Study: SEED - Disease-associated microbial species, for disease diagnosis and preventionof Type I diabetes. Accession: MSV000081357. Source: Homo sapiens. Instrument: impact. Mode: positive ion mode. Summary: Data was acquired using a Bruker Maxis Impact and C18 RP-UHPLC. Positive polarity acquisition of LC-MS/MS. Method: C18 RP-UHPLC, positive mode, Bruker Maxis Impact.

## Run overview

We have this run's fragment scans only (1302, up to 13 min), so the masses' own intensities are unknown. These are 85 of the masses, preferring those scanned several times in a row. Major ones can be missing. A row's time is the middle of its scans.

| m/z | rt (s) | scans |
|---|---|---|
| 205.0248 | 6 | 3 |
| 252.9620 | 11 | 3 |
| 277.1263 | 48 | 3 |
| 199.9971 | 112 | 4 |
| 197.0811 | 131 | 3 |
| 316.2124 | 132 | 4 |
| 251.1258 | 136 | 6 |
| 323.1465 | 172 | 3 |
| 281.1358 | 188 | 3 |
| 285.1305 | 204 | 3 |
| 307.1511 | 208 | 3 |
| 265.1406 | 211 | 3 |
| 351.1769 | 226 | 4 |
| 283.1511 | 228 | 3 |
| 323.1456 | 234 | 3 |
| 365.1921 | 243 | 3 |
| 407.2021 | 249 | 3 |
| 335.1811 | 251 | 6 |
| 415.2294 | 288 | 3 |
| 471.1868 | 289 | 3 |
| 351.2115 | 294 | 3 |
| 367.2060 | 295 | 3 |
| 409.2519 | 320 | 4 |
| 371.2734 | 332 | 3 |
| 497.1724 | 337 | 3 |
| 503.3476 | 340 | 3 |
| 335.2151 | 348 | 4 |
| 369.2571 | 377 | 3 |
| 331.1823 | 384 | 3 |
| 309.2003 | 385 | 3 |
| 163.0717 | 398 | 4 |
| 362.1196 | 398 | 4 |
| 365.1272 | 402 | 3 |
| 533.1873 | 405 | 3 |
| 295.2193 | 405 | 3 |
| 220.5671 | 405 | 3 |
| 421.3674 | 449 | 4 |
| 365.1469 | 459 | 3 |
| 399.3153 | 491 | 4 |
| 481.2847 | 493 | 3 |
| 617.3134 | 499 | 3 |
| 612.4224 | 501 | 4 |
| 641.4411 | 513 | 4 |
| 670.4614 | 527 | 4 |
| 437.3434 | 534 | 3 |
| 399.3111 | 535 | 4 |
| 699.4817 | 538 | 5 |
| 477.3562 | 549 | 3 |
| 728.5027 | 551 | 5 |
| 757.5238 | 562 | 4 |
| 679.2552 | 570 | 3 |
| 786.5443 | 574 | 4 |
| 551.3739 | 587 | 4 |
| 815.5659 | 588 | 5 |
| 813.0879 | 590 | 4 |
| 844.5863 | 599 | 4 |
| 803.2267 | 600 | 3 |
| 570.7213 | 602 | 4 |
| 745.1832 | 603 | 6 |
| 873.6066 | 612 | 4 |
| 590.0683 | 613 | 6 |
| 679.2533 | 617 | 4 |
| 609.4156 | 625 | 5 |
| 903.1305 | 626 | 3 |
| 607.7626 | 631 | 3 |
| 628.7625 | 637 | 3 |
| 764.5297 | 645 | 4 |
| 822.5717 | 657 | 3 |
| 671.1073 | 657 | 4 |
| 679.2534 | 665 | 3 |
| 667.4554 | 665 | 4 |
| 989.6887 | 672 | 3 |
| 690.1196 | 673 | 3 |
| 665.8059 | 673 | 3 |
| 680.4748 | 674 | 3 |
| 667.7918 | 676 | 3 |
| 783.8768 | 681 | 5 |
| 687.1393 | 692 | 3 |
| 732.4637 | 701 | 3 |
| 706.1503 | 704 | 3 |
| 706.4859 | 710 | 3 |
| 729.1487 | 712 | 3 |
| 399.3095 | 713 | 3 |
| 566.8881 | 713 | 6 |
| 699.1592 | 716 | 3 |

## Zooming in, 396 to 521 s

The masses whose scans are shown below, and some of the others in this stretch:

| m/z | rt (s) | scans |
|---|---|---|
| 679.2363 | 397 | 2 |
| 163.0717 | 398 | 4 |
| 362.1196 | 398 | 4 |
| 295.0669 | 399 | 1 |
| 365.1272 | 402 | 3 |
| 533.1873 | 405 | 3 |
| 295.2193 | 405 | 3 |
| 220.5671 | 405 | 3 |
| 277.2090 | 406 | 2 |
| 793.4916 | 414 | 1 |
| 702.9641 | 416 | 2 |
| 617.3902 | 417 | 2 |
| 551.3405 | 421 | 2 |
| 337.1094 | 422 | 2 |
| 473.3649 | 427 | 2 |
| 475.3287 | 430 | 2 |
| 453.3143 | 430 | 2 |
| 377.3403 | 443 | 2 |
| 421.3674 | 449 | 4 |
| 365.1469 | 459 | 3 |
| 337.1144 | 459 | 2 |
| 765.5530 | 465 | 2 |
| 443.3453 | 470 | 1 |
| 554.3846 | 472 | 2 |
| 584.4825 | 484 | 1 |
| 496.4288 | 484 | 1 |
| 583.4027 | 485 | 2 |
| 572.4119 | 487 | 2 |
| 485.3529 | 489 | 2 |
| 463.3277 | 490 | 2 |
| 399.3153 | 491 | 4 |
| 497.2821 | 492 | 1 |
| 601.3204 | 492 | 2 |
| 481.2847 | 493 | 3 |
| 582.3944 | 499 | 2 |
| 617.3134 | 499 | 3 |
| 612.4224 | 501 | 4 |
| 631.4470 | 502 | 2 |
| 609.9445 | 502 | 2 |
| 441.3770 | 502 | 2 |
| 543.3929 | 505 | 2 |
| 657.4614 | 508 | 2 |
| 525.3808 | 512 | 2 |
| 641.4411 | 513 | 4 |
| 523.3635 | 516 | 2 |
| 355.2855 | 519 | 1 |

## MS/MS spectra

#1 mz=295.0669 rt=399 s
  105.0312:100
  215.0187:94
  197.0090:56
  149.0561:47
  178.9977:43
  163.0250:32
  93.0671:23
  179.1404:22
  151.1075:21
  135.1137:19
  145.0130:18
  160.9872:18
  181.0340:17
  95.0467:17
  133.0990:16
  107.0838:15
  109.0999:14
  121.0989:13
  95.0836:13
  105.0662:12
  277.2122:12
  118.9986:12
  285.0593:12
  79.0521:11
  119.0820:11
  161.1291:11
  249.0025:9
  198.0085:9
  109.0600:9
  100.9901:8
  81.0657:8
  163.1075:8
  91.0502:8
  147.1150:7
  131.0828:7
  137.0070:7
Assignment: Precursor loses C5H8O4 to 163.0250. Formula: undetermined. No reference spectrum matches.

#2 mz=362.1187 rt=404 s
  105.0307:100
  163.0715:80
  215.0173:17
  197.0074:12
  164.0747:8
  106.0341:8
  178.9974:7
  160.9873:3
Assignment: Tentative formulas, best first: C17H20N3O4S+, score 0.34. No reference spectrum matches.

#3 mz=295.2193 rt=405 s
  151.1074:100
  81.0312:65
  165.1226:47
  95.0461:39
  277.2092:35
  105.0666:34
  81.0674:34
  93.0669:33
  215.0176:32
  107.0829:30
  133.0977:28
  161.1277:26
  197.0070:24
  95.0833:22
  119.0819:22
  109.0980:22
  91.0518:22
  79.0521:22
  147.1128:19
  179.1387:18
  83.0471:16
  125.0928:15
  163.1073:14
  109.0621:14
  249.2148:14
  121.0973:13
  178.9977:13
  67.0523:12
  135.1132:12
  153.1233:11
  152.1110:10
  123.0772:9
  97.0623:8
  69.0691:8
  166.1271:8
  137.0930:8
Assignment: Precursor loses H2O to 277.2092, CH2O2 to 249.2148. By mass alone: 69.0691 C5H9+. Formula: undetermined. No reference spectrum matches.

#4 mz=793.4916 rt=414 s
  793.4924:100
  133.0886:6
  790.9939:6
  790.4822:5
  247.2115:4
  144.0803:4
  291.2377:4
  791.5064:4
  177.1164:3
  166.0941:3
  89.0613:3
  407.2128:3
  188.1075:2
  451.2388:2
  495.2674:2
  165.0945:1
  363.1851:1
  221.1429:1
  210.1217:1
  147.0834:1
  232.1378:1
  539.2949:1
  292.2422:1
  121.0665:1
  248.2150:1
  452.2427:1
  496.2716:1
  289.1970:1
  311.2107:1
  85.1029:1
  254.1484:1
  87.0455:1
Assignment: By mass alone: 89.0613 C4H9O2+, 87.0455 C4H7O2+, 85.1029 C6H13+. Possible markers: 89.0613 (polyethylene glycol unit). Formula: undetermined. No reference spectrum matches.

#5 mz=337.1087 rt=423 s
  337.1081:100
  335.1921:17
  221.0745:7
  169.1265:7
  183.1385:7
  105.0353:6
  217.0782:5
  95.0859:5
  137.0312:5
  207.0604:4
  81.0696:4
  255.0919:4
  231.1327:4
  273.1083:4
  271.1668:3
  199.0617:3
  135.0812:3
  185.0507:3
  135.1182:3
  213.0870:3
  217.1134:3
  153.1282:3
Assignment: Best ion formula, uncertain: C18H18NaO5+. This ion alone may not settle the call.

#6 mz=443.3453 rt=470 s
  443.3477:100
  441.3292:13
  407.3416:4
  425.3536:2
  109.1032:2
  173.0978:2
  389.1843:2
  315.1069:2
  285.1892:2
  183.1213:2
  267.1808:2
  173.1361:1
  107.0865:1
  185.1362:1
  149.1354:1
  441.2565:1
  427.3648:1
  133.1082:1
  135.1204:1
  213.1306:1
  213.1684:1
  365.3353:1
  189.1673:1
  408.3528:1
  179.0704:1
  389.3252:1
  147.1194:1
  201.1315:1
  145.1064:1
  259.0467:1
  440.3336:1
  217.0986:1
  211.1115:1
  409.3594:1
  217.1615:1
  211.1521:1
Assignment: By mass alone: 109.1032 C8H13+, 107.0865 C8H11+. Formula: undetermined. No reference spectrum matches.

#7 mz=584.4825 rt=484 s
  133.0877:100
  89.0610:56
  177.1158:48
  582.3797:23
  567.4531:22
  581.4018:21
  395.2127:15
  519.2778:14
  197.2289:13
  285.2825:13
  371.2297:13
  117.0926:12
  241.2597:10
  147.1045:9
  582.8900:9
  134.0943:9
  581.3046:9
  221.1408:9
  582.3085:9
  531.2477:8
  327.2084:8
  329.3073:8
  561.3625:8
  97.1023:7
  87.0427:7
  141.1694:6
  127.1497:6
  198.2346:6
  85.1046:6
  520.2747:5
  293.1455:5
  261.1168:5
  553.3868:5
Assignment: Precursor loses NH3 to 567.4531. By mass alone: 127.1497 C9H19+, 97.1023 C7H13+, 89.0610 C4H9O2+, 87.0427 C4H7O2+. Possible markers: 89.0610 (polyethylene glycol unit). Formula: undetermined. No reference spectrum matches.

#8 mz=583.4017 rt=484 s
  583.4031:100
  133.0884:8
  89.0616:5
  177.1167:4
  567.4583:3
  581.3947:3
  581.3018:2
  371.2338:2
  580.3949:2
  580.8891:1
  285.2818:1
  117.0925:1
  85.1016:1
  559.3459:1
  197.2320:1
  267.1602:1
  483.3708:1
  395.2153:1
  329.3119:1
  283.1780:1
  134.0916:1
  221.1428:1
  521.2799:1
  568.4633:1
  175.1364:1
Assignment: By mass alone: 89.0616 C4H9O2+, 85.1016 C6H13+. Possible markers: 89.0616 (polyethylene glycol unit). Formula: undetermined. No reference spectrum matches.

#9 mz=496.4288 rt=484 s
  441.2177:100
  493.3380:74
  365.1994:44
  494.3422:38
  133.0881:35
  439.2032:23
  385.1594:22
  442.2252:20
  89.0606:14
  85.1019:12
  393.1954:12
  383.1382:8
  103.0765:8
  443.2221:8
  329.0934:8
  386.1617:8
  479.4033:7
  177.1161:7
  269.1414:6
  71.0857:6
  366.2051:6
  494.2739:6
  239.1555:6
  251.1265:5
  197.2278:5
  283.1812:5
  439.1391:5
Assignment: By mass alone: 89.0606 C4H9O2+, 85.1019 C6H13+, 71.0857 C5H11+. Formula: undetermined. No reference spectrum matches.

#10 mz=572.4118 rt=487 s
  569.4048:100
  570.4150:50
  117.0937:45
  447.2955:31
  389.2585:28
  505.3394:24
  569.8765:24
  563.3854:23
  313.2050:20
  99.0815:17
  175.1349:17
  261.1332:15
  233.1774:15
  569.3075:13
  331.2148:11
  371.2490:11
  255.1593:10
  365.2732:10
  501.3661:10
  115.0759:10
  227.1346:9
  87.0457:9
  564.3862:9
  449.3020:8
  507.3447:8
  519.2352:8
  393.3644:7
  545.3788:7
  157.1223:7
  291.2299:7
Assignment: Best ion formula, uncertain: C31H58NO8+. The call may need more than this one scan.

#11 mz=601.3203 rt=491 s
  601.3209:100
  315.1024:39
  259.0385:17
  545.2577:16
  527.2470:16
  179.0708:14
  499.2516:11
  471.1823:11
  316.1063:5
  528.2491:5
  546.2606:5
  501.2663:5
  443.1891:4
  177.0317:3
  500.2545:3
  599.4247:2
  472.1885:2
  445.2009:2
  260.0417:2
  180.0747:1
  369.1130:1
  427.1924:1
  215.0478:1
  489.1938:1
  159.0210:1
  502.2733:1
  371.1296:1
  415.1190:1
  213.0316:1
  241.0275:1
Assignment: Precursor loses C4H8 to 545.2577. Tentative formulas, best first: C28H50NaO12+, score 0.13. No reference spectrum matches.

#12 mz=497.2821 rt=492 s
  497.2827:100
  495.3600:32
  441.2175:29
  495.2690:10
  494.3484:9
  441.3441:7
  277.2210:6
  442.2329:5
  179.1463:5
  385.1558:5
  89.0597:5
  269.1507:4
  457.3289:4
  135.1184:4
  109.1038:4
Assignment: Precursor loses C4H8 to 441.2175. By mass alone: 135.1184 C10H15+, 89.0597 C4H9O2+. Formula: undetermined. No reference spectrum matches.

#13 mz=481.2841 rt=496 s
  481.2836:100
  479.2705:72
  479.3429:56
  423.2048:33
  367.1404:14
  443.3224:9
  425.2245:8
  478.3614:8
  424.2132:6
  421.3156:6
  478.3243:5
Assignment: Ion C32H37N2O2+, likely [M+H]+ of C32H36N2O2; structure open.

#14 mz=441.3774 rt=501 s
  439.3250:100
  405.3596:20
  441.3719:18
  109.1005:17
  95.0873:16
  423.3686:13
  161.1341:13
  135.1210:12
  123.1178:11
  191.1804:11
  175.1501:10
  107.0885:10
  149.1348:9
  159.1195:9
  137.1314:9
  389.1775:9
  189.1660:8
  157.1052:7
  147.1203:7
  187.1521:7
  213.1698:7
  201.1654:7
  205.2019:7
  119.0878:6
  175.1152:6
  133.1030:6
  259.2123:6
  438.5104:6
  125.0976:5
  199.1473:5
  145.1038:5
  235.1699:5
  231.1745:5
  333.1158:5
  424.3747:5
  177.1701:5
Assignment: The ion is C30H49O2+. A better scan would help confirm this.

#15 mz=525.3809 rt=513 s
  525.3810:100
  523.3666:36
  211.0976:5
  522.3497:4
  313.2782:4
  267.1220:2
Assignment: The ion is C28H54NaO7+. A better scan would help confirm this.

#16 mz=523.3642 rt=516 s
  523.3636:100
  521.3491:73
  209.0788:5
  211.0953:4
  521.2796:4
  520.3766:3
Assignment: Best ion formula, uncertain: C28H52NaO7+. A better scan would help confirm this.

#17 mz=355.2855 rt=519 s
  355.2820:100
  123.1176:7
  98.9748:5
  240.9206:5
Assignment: Best ion formula, uncertain: C21H39O4+.

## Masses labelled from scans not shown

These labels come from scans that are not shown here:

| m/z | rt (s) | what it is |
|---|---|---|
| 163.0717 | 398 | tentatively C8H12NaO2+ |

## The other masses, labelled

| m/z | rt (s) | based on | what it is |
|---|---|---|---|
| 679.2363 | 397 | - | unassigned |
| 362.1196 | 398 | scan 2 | unassigned |
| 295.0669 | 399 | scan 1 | unassigned |
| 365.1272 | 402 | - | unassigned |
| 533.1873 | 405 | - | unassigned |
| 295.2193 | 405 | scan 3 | unassigned |
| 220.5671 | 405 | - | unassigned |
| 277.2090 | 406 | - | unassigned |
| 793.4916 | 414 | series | likely a PEG-type polymer or detergent, one of a series 44.026 Da apart in neutral mass |
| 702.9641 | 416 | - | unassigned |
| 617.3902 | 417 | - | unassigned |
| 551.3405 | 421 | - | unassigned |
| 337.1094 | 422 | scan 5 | tentatively C18H18NaO5+ |
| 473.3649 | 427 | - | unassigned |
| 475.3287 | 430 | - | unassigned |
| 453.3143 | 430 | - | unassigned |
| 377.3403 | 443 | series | likely a PEG-type polymer or detergent, one of a series 44.026 Da apart in neutral mass |
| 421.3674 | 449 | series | likely a PEG-type polymer or detergent, one of a series 44.026 Da apart in neutral mass |
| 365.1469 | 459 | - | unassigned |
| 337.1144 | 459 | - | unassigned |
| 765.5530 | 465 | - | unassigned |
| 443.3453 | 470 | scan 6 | unassigned |
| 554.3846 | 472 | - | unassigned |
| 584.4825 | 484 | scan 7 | unassigned |
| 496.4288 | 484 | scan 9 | unassigned |
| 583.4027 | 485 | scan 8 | unassigned |
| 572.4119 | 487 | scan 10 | tentatively C31H58NO8+ |
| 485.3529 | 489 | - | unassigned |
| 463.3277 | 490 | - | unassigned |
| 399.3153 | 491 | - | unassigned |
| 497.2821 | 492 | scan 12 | unassigned |
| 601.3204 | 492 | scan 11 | unassigned |
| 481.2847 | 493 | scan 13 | probably C32H36N2O2 [M+H]+ |
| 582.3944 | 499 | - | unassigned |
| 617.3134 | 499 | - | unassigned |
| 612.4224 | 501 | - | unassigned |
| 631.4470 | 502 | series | likely a PEG-type polymer or detergent, one of a series 44.026 Da apart in neutral mass |
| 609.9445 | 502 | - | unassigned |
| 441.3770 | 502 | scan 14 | probably C30H49O2+ |
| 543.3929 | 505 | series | likely a PEG-type polymer or detergent, one of a series 44.026 Da apart in neutral mass |
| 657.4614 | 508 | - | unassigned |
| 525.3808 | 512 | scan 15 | probably C28H54NaO7+ |
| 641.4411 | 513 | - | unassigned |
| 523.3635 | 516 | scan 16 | tentatively C28H52NaO7+ |
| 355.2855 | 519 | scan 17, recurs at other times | tentatively C21H39O4+ (perhaps background, or a peak's tail) |